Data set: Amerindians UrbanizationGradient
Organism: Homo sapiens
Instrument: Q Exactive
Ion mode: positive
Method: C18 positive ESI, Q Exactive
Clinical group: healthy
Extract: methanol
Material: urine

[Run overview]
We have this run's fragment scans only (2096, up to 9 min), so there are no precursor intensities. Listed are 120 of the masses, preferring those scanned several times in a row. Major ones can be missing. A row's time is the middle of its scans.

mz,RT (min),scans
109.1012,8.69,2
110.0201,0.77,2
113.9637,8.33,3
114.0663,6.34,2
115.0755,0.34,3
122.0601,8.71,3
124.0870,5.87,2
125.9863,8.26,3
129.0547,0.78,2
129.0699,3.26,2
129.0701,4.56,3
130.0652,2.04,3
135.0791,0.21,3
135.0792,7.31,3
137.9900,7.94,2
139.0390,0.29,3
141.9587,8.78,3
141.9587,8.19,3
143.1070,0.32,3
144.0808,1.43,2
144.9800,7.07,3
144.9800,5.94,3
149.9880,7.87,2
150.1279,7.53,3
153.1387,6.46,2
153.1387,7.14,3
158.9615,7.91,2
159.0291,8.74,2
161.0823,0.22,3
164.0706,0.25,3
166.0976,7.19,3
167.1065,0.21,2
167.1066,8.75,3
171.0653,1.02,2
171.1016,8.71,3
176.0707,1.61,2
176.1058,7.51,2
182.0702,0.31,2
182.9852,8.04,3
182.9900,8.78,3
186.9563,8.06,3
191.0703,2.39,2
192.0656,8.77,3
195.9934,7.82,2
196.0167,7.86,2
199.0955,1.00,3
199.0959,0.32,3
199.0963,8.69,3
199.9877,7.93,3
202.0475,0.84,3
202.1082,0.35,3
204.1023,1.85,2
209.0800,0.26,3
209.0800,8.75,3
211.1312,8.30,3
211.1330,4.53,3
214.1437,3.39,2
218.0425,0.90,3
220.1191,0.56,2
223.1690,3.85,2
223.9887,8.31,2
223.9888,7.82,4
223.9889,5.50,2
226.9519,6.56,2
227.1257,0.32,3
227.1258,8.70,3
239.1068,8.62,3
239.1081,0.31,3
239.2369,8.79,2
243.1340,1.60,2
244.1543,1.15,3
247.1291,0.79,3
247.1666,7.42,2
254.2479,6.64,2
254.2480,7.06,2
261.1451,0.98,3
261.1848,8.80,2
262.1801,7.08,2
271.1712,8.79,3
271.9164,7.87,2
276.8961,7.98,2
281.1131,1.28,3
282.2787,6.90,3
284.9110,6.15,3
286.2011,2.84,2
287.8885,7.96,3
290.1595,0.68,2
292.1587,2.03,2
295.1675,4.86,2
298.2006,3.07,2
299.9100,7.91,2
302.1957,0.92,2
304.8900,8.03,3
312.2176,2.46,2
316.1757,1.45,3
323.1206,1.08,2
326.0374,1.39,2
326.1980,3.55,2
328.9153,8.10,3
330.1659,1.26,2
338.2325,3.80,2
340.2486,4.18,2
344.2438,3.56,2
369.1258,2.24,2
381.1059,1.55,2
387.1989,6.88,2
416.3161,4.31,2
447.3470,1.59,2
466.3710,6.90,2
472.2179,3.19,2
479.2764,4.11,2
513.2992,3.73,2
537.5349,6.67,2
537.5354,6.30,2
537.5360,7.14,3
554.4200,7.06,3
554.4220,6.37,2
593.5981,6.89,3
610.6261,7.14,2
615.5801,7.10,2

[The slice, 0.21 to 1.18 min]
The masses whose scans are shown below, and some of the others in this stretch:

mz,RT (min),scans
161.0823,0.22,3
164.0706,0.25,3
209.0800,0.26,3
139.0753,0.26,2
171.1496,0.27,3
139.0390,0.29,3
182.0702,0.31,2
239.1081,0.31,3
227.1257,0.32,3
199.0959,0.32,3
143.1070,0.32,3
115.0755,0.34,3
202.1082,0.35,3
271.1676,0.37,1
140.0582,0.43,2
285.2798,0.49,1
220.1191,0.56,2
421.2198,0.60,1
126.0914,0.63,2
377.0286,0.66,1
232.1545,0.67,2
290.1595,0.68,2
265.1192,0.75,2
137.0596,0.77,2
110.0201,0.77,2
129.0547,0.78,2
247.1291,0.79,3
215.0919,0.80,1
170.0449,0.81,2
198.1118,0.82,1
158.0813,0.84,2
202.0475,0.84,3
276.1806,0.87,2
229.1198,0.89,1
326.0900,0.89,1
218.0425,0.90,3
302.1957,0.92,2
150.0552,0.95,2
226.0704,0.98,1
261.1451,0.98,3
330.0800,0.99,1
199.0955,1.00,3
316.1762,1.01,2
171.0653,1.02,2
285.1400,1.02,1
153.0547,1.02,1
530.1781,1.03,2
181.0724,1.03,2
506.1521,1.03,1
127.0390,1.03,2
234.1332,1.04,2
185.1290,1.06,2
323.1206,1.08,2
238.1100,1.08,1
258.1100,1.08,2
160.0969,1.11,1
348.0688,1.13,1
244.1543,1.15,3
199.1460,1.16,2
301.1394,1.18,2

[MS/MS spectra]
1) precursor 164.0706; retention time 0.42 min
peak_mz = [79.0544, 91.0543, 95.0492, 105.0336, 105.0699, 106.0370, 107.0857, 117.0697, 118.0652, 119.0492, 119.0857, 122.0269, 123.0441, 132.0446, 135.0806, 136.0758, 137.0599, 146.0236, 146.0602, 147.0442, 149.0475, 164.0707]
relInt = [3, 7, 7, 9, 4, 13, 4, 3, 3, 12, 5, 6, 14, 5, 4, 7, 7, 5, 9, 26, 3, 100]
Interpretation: Ion formula C9H10NO2+; adduct and structure open. Estimated probability 1.00.
Peak formulas, by exact mass: 79.0544: C6H7+ | 91.0543: C7H7+ | 95.0492: C6H7O+ | 105.0336: C7H5O+ | 105.0699: C8H9+ | 118.0652: C8H8N+ | 119.0492: C8H7O+ | 123.0441: C7H7O2+ | 132.0446: C8H6NO+ | 136.0758: C8H10NO+ | 137.0599: C8H9O2+ | 146.0602: C9H8NO+ | 147.0442: C9H7O2+ | 164.0707: C9H10NO2+ precursor

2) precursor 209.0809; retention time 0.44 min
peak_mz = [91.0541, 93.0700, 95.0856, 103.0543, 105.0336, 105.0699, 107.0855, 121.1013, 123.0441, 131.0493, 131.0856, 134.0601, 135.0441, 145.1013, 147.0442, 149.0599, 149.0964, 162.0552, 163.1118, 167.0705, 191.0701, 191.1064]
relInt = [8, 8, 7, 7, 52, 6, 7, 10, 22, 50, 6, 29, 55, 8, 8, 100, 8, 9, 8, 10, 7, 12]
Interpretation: Ion formula C11H13O4+; adduct and structure open. Estimated probability 0.92.
Peak formulas, by exact mass: 91.0541: C7H7+ | 93.0700: C7H9+ | 95.0856: C7H11+ | 103.0543: C8H7+ | 105.0336: C7H5O+ | 105.0699: C8H9+ | 107.0855: C8H11+ | 121.1013: C9H13+ | 123.0441: C7H7O2+ | 131.0493: C9H7O+ | 131.0856: C10H11+ | 135.0441: C8H7O2+ | 147.0442: C9H7O2+ | 149.0599: C9H9O2+ | 167.0705: C9H11O3+ | 191.0701: C11H11O3+

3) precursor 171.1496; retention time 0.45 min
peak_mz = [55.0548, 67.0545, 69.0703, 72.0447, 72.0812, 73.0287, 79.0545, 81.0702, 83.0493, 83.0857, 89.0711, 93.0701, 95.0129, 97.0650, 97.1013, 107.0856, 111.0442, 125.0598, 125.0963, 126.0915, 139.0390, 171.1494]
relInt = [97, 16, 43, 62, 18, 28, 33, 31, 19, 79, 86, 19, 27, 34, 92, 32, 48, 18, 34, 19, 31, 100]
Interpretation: Ion formula C9H19N2O+; adduct and structure open. Estimated probability 0.99.
Peak formulas, by exact mass: 55.0548: C4H7+ | 67.0545: C5H7+ | 69.0703: C5H9+ | 72.0447: C3H6NO+ | 72.0812: C4H10N+ | 79.0545: C6H7+ | 81.0702: C6H9+ | 83.0493: C5H7O+ | 83.0857: C6H11+ | 89.0711: C3H9N2O+ | 93.0701: C7H9+ | 97.0650: C6H9O+ | 97.1013: C7H13+ | 107.0856: C8H11+ | 125.0963: C8H13O+ | 126.0915: C7H12NO+ | 171.1494: C9H19N2O+ precursor

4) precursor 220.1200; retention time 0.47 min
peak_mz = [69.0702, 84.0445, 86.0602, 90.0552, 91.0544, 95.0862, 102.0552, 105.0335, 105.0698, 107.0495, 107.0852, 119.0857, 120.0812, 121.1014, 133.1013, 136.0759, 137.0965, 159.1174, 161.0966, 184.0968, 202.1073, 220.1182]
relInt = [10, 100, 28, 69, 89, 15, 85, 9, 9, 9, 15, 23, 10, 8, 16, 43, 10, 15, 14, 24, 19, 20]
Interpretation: Ion formula C9H18NO5+; adduct and structure open. Estimated probability 0.92.
Peak formulas, by exact mass: 69.0702: C5H9+ | 84.0445: C4H6NO+ | 86.0602: C4H8NO+ | 90.0552: C3H8NO2+ | 91.0544: C7H7+ | 95.0862: C7H11+ | 102.0552: C4H8NO2+ | 105.0335: C7H5O+ | 105.0698: C8H9+ | 107.0495: C7H7O+ | 107.0852: C8H11+ | 120.0812: C8H10N+ | 136.0759: C8H10NO+ | 184.0968: C9H14NO3+ | 202.1073: C9H16NO4+ | 220.1182: C9H18NO5+ precursor

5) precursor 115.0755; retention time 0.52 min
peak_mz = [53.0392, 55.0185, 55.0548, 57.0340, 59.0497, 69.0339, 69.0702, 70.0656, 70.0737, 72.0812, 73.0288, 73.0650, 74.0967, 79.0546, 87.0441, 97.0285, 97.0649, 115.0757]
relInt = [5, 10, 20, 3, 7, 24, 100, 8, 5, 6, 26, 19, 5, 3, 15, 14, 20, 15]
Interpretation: Likely formula C6H10O2 ([M+H]+, ion C6H11O2+). Estimated probability 0.98.
Peak formulas, by exact mass: 53.0392: C4H5+ | 55.0185: C3H3O+ | 55.0548: C4H7+ | 59.0497: C3H7O+ | 69.0339: C4H5O+ | 69.0702: C5H9+ | 73.0288: C3H5O2+ | 73.0650: C4H9O+ | 87.0441: C4H7O2+ | 97.0649: C6H9O+ | 115.0757: C6H11O2+ precursor
Possible structures for C6H10O2 [M+H]+ (probability): 4-Methyl-2-pentenoic acid, CC(C)C=CC(=O)O 0.05 | 2-Hexenoic acid, CCCC=CC(=O)O 0.04 | 5-Hexanolide, CC1CCCC(=O)O1 0.04 | none of these 0.87

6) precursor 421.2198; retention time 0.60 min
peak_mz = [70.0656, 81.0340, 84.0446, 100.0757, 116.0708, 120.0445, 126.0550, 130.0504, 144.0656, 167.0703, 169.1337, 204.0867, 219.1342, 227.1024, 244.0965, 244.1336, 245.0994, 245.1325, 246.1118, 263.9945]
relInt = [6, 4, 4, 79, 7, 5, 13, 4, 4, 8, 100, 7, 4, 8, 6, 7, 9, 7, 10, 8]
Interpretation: Candidate ion formulas, none certain: C19H29N6O5+, score 0.19. Low-mass fragments fit 169.1337 C9H17N2O+, 116.0708 C5H10NO2+, 100.0757 C5H10NO+, 70.0656 C4H8N+.

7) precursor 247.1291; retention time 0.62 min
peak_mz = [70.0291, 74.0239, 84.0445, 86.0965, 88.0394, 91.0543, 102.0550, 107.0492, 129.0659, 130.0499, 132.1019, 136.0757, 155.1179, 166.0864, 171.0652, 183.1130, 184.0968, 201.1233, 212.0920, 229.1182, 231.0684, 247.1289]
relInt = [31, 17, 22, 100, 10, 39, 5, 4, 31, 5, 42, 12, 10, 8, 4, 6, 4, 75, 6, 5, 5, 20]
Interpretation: Likely formula C10H18N2O5 ([M+H]+, ion C10H19N2O5+). Estimated probability 1.00.
Peak formulas, by exact mass: 70.0291: C3H4NO+ | 74.0239: C2H4NO2+ | 84.0445: C4H6NO+ | 86.0965: C5H12N+ | 88.0394: C3H6NO2+ | 91.0543: C7H7+ | 102.0550: C4H8NO2+ | 129.0659: C5H9N2O2+ | 130.0499: C5H8NO3+ | 132.1019: C6H14NO2+ | 136.0757: C8H10NO+ | 155.1179: C8H15N2O+ | 166.0864: C9H12NO2+ | 183.1130: C9H15N2O2+ | 201.1233: C9H17N2O3+ | 212.0920: C10H14NO4+ | 229.1182: C10H17N2O4+ | 247.1289: C10H19N2O5+ precursor
Possible structures for C10H18N2O5 [M+H]+ (probability): Asp-Ile, CCC(C)C(NC(=O)C(N)CC(=O)O)C(=O)O 0.07 | beta-Asp-Ile, CCC(C)C(NC(=O)CC(N)C(=O)O)C(=O)O 0.03 | beta-Aspartylleucine, CC(C)CC(NC(=O)CC(N)C(=O)O)C(=O)O 0.03 | none of these 0.87

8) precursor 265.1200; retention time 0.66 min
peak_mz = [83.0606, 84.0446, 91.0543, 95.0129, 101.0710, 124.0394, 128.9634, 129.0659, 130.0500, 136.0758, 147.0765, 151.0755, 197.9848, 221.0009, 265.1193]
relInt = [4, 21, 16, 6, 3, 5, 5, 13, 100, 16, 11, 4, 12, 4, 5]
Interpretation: Best structure, with high confidence: Phenylacetylglutamine, NC(=O)CCC(NC(=O)Cc1ccccc1)C(=O)O (C13H16N2O4, [M+H]+). Estimated probability 0.94. Class: Carboxylic acids and derivatives.
Peak formulas, by exact mass: 83.0606: C4H7N2+ | 84.0446: C4H6NO+ | 91.0543: C7H7+ benzyl/tropylium | 95.0129: C5H3O2+ | 124.0394: C6H6NO2+ | 129.0659: C5H9N2O2+ | 130.0500: C5H8NO3+ | 136.0758: C8H10NO+ | 147.0765: C5H11N2O3+ | 265.1193: C13H17N2O4+ precursor
Possible structures for C13H16N2O4 [M+H]+ (probability): Phenylacetylglutamine, NC(=O)CCC(NC(=O)Cc1ccccc1)C(=O)O 0.94 | none of these 0.06

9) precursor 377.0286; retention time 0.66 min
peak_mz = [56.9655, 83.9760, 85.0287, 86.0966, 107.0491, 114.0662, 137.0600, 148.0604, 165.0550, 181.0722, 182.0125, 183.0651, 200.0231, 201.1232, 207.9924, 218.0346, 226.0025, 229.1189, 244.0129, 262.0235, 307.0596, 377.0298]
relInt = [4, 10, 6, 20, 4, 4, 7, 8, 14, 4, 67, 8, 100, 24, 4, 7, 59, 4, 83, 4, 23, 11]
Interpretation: Low-mass fragments fit 86.0966 C5H12N+, 85.0287 C4H5O2+.

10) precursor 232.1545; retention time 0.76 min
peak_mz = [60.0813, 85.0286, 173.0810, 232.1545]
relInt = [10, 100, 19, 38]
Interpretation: Fragments are those of a acylcarnitine. Mass fits CAR 4:0, C11H21NO4, as [M+H]+.
Peak formulas, by exact mass: 60.0813: C3H10N+ | 85.0286: C4H5O2+ | 173.0810: C8H13O4+ | 232.1545: C11H22NO4+ precursor

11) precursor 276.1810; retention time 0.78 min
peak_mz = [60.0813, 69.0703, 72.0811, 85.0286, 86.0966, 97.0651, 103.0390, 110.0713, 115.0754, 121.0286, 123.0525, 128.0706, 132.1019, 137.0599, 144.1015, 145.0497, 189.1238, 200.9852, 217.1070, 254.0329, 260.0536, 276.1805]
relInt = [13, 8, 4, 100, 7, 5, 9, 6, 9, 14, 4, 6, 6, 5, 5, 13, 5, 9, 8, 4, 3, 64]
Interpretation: Level 3: CAR 6:0;O | C13H25NO5 | [M+H]+.
Peak formulas, by exact mass: 60.0813: C3H10N+ | 69.0703: C5H9+ | 85.0286: C4H5O2+ | 86.0966: C5H12N+ | 97.0651: C6H9O+ | 103.0390: C4H7O3+ | 115.0754: C6H11O2+ | 121.0286: C7H5O2+ | 128.0706: C6H10NO2+ | 132.1019: C6H14NO2+ | 137.0599: C8H9O2+ | 144.1015: C7H14NO2+ | 145.0497: C6H9O4+ | 217.1070: C10H17O5+ | 276.1805: C13H26NO5+ precursor

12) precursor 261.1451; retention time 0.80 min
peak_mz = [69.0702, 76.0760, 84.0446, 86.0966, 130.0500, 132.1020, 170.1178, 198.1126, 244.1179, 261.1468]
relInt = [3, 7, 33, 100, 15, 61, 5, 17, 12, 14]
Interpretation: [M+H]+ of gamma-Glutamylleucine (C11H20N2O5); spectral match. CC(C)CC(NC(=O)CCC(N)C(=O)O)C(=O)O A positional isomer or stereoisomer could give the same spectrum.
Peak formulas, by exact mass: 84.0446: C4H6NO+ | 86.0966: C5H12N+ | 130.0500: C5H8NO3+ | 132.1020: C6H14NO2+ | 170.1178: C9H16NO2+ | 198.1126: C10H16NO3+ | 244.1179: C11H18NO5+ | 261.1468: C11H21N2O5+ precursor

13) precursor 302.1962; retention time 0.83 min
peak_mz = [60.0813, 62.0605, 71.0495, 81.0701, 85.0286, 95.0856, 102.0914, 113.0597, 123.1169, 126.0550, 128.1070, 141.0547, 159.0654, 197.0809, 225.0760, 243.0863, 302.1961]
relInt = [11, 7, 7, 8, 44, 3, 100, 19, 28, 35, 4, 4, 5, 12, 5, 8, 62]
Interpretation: acylcarnitine; CAR 8:1;O; C15H27NO5; [M+H]+.
Peak formulas, by exact mass: 60.0813: C3H10N+ | 62.0605: C2H8NO+ | 71.0495: C4H7O+ | 81.0701: C6H9+ | 85.0286: C4H5O2+ | 102.0914: C5H12NO+ | 113.0597: C6H9O2+ | 123.1169: C9H15+ | 126.0550: C6H8NO2+ | 159.0654: C7H11O4+ | 302.1961: C15H28NO5+ precursor

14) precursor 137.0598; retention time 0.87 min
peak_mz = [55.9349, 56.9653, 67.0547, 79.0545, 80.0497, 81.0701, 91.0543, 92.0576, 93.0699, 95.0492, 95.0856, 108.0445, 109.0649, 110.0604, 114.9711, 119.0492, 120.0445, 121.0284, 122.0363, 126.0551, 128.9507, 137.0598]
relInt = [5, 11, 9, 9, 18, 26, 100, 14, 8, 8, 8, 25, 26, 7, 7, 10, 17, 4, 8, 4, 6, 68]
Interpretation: Ion formula C8H9O2+; adduct and structure open. May be an in-source fragment. Estimated probability 1.00.
Peak formulas, by exact mass: 67.0547: C5H7+ | 79.0545: C6H7+ | 81.0701: C6H9+ | 91.0543: C7H7+ | 93.0699: C7H9+ | 95.0492: C6H7O+ | 109.0649: C7H9O+ | 119.0492: C8H7O+ | 121.0284: C7H5O2+ | 137.0598: C8H9O2+ precursor

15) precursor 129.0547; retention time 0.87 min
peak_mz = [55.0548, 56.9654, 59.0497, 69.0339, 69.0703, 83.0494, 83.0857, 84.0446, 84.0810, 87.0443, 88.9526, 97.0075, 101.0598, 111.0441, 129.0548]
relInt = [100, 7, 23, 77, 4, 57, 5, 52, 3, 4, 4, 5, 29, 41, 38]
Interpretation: Ion formula C6H9O3+; adduct and structure open. May be an in-source fragment. Estimated probability 1.00.
Peak formulas, by exact mass: 55.0548: C4H7+ | 59.0497: C3H7O+ | 69.0339: C4H5O+ | 83.0494: C5H7O+ | 101.0598: C5H9O2+ | 111.0441: C6H7O2+ | 129.0548: C6H9O3+ precursor

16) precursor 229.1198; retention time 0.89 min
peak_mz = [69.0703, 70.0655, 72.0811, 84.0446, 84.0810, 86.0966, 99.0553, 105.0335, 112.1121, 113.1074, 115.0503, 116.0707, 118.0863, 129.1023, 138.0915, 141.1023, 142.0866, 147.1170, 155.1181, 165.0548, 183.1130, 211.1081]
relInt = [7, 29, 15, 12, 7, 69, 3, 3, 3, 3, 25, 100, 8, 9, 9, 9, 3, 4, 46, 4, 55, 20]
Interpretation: Likely formula C10H16N2O4 ([M+H]+, ion C10H17N2O4+). Estimated probability 0.94. Class: Carboxylic acids and derivatives.
Peak formulas, by exact mass: 69.0703: C5H9+ | 70.0655: C4H8N+ | 72.0811: C4H10N+ | 84.0446: C4H6NO+ | 84.0810: C5H10N+ | 86.0966: C5H12N+ | 115.0503: C4H7N2O2+ | 116.0707: C5H10NO2+ | 118.0863: C5H12NO2+ | 129.1023: C6H13N2O+ | 138.0915: C8H12NO+ | 141.1023: C7H13N2O+ | 155.1181: C8H15N2O+ | 183.1130: C9H15N2O2+ | 211.1081: C10H15N2O3+

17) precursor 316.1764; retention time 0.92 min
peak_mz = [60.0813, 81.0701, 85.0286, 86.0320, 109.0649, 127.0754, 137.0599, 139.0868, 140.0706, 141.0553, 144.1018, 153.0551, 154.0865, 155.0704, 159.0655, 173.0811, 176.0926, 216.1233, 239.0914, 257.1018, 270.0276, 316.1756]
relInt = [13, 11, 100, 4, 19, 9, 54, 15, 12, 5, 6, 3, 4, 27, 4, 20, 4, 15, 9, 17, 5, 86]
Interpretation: CAR 8:2;O2, C15H25NO6, [M+H]+; acylcarnitine by its class-specific fragments.
Peak formulas, by exact mass: 60.0813: C3H10N+ | 81.0701: C6H9+ | 85.0286: C4H5O2+ | 109.0649: C7H9O+ | 127.0754: C7H11O2+ | 137.0599: C8H9O2+ | 140.0706: C7H10NO2+ | 141.0553: C7H9O3+ | 144.1018: C7H14NO2+ | 154.0865: C8H12NO2+ | 155.0704: C8H11O3+ | 173.0811: C8H13O4+ | 176.0926: C7H14NO4+ | 216.1233: C10H18NO4+ | 239.0914: C12H15O5+ | 257.1018: C12H17O6+ | 316.1756: C15H26NO6+ precursor

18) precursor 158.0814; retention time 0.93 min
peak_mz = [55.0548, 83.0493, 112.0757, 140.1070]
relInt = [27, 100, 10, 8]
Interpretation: Ion formula C7H12NO3+; adduct and structure open. Estimated probability 1.00.
Peak formulas, by exact mass: 55.0548: C4H7+ | 83.0493: C5H7O+ | 112.0757: C6H10NO+

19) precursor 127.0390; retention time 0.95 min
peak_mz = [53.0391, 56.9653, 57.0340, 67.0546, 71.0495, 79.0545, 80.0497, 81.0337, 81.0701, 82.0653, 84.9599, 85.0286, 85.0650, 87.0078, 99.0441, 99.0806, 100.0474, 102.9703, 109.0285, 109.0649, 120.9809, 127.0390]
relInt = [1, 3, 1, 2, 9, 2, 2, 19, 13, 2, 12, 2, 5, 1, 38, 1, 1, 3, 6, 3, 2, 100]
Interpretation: Ion formula C6H7O3+; adduct and structure open. Estimated probability 1.00.
Peak formulas, by exact mass: 71.0495: C4H7O+ | 81.0337: C5H5O+ | 85.0286: C4H5O2+ | 99.0441: C5H7O2+ | 109.0285: C6H5O2+ | 127.0390: C6H7O3+ precursor

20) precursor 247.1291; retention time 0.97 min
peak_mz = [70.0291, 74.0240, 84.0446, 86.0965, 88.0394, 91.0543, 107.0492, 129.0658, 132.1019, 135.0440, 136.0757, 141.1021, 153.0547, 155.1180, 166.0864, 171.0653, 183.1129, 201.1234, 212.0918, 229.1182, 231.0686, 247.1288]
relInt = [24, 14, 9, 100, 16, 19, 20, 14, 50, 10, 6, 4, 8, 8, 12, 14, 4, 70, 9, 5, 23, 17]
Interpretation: Likely formula C10H18N2O5 ([M+H]+, ion C10H19N2O5+). Estimated probability 0.94.
Peak formulas, by exact mass: 70.0291: C3H4NO+ | 74.0240: C2H4NO2+ | 84.0446: C4H6NO+ | 86.0965: C5H12N+ | 88.0394: C3H6NO2+ | 91.0543: C7H7+ | 107.0492: C7H7O+ | 129.0658: C5H9N2O2+ | 132.1019: C6H14NO2+ | 135.0440: C8H7O2+ | 136.0757: C8H10NO+ | 141.1021: C7H13N2O+ | 153.0547: C8H9O3+ | 155.1180: C8H15N2O+ | 166.0864: C9H12NO2+ | 171.0653: C8H11O4+ | 183.1129: C9H15N2O2+ | 201.1234: C9H17N2O3+ | 212.0918: C10H14NO4+ | 229.1182: C10H17N2O4+ | 247.1288: C10H19N2O5+ precursor
Possible structures for C10H18N2O5 [M+H]+ (probability): beta-Aspartylleucine, CC(C)CC(NC(=O)CC(N)C(=O)O)C(=O)O 0.43 | Asp-Ile, CCC(C)C(NC(=O)C(N)CC(=O)O)C(=O)O 0.03 | none of these 0.54

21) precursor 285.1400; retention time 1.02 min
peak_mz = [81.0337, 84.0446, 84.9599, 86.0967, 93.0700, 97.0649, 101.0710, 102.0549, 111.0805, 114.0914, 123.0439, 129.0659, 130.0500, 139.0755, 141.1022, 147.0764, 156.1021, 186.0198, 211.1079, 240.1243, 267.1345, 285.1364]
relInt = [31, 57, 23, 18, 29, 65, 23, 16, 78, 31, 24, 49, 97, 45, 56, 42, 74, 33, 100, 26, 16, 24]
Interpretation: Low-mass fragments fit 156.1021 C8H14NO2+, 147.0764 C5H11N2O3+, 114.0914 C6H12NO+, 101.0710 C4H9N2O+, 93.0700 C7H9+, 86.0967 C5H12N+, 84.0446 C4H6NO+, 81.0337 C5H5O+.

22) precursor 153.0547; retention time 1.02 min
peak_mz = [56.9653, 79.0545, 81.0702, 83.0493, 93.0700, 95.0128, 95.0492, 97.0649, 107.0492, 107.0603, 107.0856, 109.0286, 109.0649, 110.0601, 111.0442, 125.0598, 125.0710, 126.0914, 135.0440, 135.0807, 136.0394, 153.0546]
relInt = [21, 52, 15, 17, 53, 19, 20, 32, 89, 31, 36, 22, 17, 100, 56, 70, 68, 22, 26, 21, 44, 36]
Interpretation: Ion formula C8H9O3+; adduct and structure open. Estimated probability 1.00.
Peak formulas, by exact mass: 79.0545: C6H7+ | 81.0702: C6H9+ | 83.0493: C5H7O+ | 95.0128: C5H3O2+ | 95.0492: C6H7O+ | 97.0649: C6H9O+ | 107.0492: C7H7O+ | 109.0286: C6H5O2+ | 109.0649: C7H9O+ | 111.0442: C6H7O2+ | 125.0598: C7H9O2+ | 135.0440: C8H7O2+ | 153.0546: C8H9O3+ precursor

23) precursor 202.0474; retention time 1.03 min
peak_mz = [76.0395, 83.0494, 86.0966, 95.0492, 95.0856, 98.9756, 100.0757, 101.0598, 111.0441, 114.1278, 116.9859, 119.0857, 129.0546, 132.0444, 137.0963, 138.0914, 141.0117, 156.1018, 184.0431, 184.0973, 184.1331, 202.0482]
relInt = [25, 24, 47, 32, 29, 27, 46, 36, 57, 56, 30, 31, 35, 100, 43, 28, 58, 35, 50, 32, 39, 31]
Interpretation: Tentative composition C9H9NNaO3+. This ion alone may not settle the call.

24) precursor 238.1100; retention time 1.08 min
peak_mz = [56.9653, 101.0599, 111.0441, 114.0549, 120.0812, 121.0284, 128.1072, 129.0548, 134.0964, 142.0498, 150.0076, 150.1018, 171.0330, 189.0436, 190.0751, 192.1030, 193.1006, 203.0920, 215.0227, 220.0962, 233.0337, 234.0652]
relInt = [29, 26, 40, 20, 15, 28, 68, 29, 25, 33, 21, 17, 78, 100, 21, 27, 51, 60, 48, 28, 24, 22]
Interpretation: Low-mass fragments fit 134.0964 C9H12N+, 128.1072 C7H14NO+, 120.0812 C8H10N+, 101.0599 C5H9O2+.

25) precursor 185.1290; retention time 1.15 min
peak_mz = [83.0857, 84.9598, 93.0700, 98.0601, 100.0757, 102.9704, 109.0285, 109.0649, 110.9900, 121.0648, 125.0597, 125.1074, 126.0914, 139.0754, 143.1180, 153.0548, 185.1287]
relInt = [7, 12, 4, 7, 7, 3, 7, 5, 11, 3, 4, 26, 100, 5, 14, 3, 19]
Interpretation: [M+H]+ of C9H16N2O2; best candidate, uncertain: N-[3-(2-oxopyrrolidin-1-yl)propyl]acetamide, CC(=O)NCCCN1CCCC1=O. Estimated probability 0.51.
Peak formulas, by exact mass: 83.0857: C6H11+ | 98.0601: C5H8NO+ | 100.0757: C5H10NO+ | 109.0649: C7H9O+ | 125.1074: C7H13N2+ | 126.0914: C7H12NO+ | 139.0754: C8H11O2+ | 143.1180: C7H15N2O+ | 185.1287: C9H17N2O2+ precursor
Possible structures for C9H16N2O2 [M+H]+ (probability): N-[3-(2-oxopyrrolidin-1-yl)propyl]acetamide, CC(=O)NCCCN1CCCC1=O 0.51 | none of these 0.49

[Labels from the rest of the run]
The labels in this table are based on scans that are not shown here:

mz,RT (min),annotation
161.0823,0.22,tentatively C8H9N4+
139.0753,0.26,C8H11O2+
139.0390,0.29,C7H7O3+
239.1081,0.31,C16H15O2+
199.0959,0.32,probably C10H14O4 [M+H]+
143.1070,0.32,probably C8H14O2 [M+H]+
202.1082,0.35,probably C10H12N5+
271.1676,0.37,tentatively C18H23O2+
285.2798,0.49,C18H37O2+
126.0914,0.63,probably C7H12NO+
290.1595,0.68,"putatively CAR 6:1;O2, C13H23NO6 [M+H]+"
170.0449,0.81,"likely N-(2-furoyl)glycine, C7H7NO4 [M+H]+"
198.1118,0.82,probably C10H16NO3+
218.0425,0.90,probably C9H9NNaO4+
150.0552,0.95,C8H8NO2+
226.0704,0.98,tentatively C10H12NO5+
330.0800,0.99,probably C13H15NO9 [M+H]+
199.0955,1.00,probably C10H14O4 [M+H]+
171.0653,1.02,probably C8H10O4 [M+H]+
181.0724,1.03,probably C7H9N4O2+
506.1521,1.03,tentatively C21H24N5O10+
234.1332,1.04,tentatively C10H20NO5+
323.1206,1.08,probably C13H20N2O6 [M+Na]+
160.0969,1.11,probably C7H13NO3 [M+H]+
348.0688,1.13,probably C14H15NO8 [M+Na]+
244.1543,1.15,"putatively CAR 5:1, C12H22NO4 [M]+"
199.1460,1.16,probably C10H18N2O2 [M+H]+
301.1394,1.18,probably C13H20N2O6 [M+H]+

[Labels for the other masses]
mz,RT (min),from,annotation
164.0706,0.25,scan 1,C9H10NO2+
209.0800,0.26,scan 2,C11H13O4+
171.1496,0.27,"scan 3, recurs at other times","C9H19N2O+ (perhaps background, or a peak's tail)"
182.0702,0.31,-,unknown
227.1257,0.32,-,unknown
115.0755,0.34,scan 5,probably C6H10O2 [M+H]+
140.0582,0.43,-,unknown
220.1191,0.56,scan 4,C9H18NO5+
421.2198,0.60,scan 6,unknown
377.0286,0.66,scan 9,unknown
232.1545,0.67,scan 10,"CAR 4:0, C11H21NO4 [M+H]+"
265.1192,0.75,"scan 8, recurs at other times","Phenylacetylglutamine, C13H16N2O4 [M+H]+ (perhaps background, or a peak's tail)"
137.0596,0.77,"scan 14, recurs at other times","C8H9O2+ (perhaps background, or a peak's tail)"
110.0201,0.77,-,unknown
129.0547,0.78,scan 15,C6H9O3+
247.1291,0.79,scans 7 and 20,probably C10H18N2O5 [M+H]+
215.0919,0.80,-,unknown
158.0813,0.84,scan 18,C7H12NO3+
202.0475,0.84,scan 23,tentatively C9H9NNaO3+
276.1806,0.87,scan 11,"CAR 6:0;O, C13H25NO5 [M+H]+"
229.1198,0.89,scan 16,probably C10H16N2O4 [M+H]+
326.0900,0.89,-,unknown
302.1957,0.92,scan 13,"CAR 8:1;O, C15H27NO5 [M+H]+"
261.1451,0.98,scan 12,"putatively gamma-Glutamylleucine or an isomer, C11H20N2O5 [M+H]+"
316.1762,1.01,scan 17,"CAR 8:2;O2, C15H25NO6 [M+H]+"
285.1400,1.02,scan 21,unknown
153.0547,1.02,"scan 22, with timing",probably [M+H-H2O]+ of the molecule that gives 171.0653 (C8H10O4)
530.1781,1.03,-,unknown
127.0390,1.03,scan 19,C6H7O3+
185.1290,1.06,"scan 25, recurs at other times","tentatively N-[3-(2-oxopyrrolidin-1-yl)propyl]acetamide, C9H16N2O2 [M+H]+ (perhaps background, or a peak's tail)"
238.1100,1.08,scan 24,unknown
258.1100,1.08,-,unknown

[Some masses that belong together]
- At 1.02 min, 2 masses probably come from one molecule, C8H10O4: 171.0653 [M+H]+ and 153.0547 [M+H-H2O]+.